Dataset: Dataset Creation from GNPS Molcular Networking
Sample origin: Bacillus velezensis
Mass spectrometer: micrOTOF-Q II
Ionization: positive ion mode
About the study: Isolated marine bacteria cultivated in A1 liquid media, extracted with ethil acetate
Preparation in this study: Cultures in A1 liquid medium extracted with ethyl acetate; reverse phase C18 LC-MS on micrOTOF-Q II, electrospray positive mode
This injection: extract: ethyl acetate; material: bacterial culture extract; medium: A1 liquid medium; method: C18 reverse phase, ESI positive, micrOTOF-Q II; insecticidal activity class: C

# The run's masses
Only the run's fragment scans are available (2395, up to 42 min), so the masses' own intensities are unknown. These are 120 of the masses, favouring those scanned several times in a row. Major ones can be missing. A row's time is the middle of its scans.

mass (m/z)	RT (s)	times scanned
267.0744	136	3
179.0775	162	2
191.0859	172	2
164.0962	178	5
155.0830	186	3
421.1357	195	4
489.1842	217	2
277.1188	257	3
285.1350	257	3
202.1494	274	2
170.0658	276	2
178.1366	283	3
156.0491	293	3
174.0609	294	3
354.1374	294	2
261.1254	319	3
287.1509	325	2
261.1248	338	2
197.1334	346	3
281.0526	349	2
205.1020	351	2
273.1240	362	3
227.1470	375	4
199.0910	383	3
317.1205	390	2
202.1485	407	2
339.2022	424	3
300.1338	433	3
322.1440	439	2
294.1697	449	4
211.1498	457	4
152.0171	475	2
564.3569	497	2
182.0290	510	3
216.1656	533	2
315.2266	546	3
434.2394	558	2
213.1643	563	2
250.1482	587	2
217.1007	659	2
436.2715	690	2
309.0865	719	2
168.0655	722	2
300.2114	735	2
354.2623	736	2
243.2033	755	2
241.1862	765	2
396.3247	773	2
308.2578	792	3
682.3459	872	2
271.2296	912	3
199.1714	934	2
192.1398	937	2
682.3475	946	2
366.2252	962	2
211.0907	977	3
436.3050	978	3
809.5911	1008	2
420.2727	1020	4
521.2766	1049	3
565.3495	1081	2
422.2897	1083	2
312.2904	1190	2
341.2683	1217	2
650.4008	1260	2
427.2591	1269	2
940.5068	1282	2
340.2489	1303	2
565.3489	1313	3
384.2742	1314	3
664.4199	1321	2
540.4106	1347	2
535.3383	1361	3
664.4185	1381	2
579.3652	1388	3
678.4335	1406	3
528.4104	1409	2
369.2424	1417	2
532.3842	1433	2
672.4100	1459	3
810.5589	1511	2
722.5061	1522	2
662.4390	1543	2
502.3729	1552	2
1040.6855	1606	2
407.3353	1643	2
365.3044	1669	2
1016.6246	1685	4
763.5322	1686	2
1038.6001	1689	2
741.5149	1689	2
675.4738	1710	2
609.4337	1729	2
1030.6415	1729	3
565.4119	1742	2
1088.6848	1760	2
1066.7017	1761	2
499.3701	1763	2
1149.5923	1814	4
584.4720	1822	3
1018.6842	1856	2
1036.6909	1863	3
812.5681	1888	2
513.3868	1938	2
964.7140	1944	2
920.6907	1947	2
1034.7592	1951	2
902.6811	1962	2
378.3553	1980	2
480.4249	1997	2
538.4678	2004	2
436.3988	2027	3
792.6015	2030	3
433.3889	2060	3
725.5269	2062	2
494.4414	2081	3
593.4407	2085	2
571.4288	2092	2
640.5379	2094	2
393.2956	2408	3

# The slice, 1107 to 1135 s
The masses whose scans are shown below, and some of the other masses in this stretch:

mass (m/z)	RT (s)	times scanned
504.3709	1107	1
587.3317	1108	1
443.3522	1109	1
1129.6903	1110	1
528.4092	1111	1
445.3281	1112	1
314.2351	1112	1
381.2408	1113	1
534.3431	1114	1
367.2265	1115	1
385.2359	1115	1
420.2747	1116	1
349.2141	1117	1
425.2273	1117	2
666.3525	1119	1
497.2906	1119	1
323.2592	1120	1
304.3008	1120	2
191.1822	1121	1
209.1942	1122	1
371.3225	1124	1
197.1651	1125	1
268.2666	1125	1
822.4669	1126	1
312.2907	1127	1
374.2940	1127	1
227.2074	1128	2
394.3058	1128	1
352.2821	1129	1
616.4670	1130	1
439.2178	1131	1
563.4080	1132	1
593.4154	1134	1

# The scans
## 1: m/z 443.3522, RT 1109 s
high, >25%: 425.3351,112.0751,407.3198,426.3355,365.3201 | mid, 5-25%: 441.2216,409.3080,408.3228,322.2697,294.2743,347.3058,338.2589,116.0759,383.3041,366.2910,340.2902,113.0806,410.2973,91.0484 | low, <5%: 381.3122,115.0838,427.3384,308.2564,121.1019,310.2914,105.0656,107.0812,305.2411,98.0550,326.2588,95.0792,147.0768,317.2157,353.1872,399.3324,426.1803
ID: C24H47N2O5+; most likely C24H46N2O5 as [M+H]+. No structure assigned. (p = 0.92).
Annotated peaks: 425.3351: C24H45N2O4+ (H2O lost); 409.3080: C23H41N2O4+; 381.3122: C22H41N2O3+ (C2H6O2 lost); 347.3058: C22H39N2O+; 322.2697: C20H36NO2+ (C4H11NO3 lost); 308.2564: C19H34NO2+ (C5H13NO3 lost); 294.2743: C19H36NO+ (C5H11NO4 lost); 112.0751: C6H10NO+; 91.0484: C2H7N2O2+

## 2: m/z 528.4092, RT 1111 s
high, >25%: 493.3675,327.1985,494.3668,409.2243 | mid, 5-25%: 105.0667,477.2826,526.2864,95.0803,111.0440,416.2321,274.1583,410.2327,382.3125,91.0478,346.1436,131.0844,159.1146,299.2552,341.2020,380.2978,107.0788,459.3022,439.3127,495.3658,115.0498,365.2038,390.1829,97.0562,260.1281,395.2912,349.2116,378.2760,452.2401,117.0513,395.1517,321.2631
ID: Neutral losses: H2O + NH3 to 493.3675. Candidate ion formulas, none certain: C30H58NO4S+, score 0.08.

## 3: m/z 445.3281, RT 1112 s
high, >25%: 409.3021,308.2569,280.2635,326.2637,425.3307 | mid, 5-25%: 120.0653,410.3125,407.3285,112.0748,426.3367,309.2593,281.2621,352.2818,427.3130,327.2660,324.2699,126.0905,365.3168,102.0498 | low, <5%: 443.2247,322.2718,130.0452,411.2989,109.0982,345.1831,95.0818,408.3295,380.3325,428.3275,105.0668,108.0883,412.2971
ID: Neutral losses: 2 H2O to 409.3021. Candidate ion formulas, none certain: C23H45N2O6+, score 0.16.

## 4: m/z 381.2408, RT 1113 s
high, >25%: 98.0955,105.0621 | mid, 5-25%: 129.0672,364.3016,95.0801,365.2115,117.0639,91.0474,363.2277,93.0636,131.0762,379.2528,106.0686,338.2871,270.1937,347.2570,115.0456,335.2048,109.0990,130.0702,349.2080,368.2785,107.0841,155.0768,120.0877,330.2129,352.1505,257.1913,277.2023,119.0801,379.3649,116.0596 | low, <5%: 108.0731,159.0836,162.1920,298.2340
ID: Neutral losses: H2O to 363.2277. Fragments with one fitting formula: 117.0639 C4H9N2O2+, 98.0955 C6H12N+.

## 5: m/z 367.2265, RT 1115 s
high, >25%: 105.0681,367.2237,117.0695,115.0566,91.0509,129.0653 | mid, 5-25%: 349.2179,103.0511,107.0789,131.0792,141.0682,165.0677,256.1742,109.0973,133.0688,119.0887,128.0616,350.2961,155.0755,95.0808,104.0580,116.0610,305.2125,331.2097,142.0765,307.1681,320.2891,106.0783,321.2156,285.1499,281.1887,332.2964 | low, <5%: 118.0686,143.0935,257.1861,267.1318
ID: Best ion formula, uncertain: C24H31O3+. (p = 0.83).
Annotated peaks: 367.2237: C24H31O3+ (precursor); 349.2179: C24H29O2+ (H2O lost); 307.1681: C21H23O2+ (C3H8O lost); 285.1499: C18H21O3+ (C6H10 lost); 281.1887: C20H25O+ (C4H6O2 lost); 257.1861: C18H25O+ (C6H6O2 lost); 165.0677: C13H9+; 141.0682: C11H9+; 117.0695: C9H9+; 105.0681: C8H9+

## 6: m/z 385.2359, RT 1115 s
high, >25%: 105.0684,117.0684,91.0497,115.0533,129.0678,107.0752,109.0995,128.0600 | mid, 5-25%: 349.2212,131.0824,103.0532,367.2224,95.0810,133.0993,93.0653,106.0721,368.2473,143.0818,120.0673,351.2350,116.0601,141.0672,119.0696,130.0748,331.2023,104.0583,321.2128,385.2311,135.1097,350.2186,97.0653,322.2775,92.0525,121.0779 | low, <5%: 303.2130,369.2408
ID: The ion is C24H33O4+. (p = 0.97).
Annotated peaks: 385.2311: C24H33O4+ (precursor); 367.2224: C24H31O3+ (H2O lost); 331.2023: C24H27O+ (3 H2O lost); 133.0993: C10H13+; 129.0678: C10H9+; 119.0696: C5H11O3+; 117.0684: C9H9+; 115.0533: C9H7+; 109.0995: C8H13+; 105.0684: C8H9+; 103.0532: C8H7+; 97.0653: C6H9O+

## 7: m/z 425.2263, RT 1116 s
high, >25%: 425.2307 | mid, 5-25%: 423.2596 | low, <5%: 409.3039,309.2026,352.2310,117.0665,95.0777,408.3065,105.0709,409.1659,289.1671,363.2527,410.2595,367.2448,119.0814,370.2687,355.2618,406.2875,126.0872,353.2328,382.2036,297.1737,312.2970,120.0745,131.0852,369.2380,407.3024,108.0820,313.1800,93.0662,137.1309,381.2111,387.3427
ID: The ion is C24H34NaO5+. Another ion of the same compound would help confirm this.

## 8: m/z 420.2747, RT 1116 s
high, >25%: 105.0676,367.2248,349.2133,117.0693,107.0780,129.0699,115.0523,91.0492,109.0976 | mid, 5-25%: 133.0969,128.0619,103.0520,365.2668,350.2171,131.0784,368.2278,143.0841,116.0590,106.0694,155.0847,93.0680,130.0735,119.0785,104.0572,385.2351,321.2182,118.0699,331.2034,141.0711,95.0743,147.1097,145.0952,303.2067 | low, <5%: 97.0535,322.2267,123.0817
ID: C24H38NO5+; most likely C24H34O5 as [M+NH4]+. No structure assigned. (p = 0.93).
Annotated peaks: 385.2351: C24H33O4+ (H2O + NH3 lost); 367.2248: C24H31O3+ (2 H2O + NH3 lost); 365.2668: C22H37O4+ (C2HNO lost); 349.2133: C24H29O2+; 331.2034: C24H27O+; 321.2182: C23H29O+; 303.2067: C23H27+; 155.0847: C12H11+; 143.0841: C11H11+; 141.0711: C11H9+; 129.0699: C10H9+; 123.0817: C8H11O+; 117.0693: C9H9+; 115.0523: C9H7+; 105.0676: C8H9+; 103.0520: C8H7+; 93.0680: C7H9+

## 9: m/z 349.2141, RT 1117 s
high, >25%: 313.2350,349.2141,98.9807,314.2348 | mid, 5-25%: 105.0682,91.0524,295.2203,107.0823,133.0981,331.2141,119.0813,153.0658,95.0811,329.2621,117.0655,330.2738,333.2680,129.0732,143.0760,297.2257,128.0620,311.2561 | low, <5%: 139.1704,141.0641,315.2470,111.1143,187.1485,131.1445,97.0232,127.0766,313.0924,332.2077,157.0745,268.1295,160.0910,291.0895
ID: Best ion formula, uncertain: C24H29O2+. May be an in-source fragment. Some main peaks are unassigned, so the spectrum may be mixed.

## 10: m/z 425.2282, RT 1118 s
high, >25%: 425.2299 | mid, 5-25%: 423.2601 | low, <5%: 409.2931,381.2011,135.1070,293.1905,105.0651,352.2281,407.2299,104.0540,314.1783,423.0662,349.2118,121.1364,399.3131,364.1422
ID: Comes out with scan 8, and the two masses fit one molecule, C24H34O5, as [M+NH4]+ there and [M+Na]+ here. That would make the ion C24H34NaO5+.

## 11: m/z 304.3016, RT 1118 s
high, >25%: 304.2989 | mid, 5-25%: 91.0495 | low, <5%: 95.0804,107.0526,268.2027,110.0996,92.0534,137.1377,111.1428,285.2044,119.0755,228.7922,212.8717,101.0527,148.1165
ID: Best ion formula, uncertain: C21H38N+. This scan alone may not settle the call.

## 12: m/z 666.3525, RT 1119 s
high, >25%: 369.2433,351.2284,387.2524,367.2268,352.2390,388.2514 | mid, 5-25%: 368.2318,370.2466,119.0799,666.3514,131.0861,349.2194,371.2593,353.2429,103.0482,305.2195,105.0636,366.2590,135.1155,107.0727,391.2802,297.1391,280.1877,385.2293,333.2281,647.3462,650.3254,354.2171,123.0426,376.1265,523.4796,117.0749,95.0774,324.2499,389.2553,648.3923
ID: Fragments with one fitting formula: 105.0636 C3H9N2O2+, 103.0482 C3H7N2O2+.

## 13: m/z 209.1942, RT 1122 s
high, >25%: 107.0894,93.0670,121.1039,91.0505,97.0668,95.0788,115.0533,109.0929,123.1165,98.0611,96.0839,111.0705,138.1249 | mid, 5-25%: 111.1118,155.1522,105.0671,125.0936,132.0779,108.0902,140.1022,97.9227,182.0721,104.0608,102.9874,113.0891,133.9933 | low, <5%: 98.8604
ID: No annotation.

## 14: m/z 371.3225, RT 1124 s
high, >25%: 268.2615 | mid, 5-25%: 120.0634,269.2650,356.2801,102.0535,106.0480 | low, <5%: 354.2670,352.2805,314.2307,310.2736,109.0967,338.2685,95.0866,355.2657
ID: Best ion formula, uncertain: C21H43N2O3+. (p = 0.73).
Annotated peaks: 268.2615: C17H34NO+ (C4H9NO2 lost); 120.0634: C4H10NO3+; 106.0480: C3H8NO3+; 102.0535: C4H8NO2+

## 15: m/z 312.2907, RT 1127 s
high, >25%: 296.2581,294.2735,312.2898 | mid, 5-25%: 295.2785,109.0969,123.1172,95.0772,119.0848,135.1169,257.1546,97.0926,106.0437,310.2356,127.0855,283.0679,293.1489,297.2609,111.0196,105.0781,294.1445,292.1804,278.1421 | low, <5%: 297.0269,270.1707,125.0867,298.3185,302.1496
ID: Best ion formula, uncertain: C19H38NO2+. Some main peaks are unassigned, so the spectrum may be mixed.

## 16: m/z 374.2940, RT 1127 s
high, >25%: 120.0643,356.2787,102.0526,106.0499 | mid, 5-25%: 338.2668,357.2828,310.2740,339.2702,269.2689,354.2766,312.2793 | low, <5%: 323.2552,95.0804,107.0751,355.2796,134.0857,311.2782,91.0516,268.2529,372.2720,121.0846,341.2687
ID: C20H40NO5+; most likely C20H39NO5 as [M+H]+. No structure assigned. (p = 0.94). Class: Carboxylic acids and derivatives.
Annotated peaks: 356.2787: C20H38NO4+ (H2O lost); 338.2668: C20H36NO3+ (2 H2O lost); 310.2740: C19H36NO2+ (CH2O2 + H2O lost); 120.0643: C4H10NO3+; 106.0499: C3H8NO3+; 102.0526: C4H8NO2+

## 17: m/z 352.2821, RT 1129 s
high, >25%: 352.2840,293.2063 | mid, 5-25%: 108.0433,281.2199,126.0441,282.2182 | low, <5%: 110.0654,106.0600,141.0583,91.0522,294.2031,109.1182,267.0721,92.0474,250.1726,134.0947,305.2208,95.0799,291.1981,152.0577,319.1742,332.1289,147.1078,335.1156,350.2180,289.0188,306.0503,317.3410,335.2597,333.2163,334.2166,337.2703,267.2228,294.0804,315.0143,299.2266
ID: Neutral losses: C3H9N to 293.2063. Candidate ion formulas, none certain: C21H38NO3+, score 0.19.

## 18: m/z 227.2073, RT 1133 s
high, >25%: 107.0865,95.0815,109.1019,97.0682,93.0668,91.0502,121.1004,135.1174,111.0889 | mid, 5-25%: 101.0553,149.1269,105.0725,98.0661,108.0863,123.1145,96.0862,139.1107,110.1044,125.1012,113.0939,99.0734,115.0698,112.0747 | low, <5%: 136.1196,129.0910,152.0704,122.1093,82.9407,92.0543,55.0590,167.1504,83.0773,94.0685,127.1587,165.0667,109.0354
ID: Unknown.

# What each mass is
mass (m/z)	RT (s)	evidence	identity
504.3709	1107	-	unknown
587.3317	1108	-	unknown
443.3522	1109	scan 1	probably C24H46N2O5 [M+H]+
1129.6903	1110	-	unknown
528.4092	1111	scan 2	unknown
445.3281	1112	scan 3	unknown
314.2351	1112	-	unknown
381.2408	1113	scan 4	unknown
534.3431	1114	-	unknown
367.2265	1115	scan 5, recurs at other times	tentatively C24H31O3+ (perhaps background, or a peak's tail)
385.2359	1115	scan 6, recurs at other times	C24H33O4+ (perhaps background, or a peak's tail)
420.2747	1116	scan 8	probably C24H34O5 [M+NH4]+
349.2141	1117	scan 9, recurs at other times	tentatively C24H29O2+ (the spectrum may be mixed) (perhaps background, or a peak's tail)
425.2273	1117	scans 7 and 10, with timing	probably [M+Na]+ of the molecule that gives 420.2747 (C24H34O5)
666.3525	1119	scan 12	unknown
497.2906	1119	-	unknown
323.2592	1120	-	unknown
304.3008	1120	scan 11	tentatively C21H38N+
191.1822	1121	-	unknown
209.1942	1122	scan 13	unknown
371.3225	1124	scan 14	tentatively C21H43N2O3+
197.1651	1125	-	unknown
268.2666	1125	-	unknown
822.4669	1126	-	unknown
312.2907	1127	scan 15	tentatively C19H38NO2+ (the spectrum may be mixed)
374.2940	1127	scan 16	probably C20H39NO5 [M+H]+
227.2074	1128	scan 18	unknown
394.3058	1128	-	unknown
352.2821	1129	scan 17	unknown
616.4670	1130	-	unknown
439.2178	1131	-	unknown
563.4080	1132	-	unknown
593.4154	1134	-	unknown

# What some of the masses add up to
- At 1116 s, 2 masses probably come from one molecule, C24H34O5: 420.2747 [M+NH4]+ and 425.2273 [M+Na]+.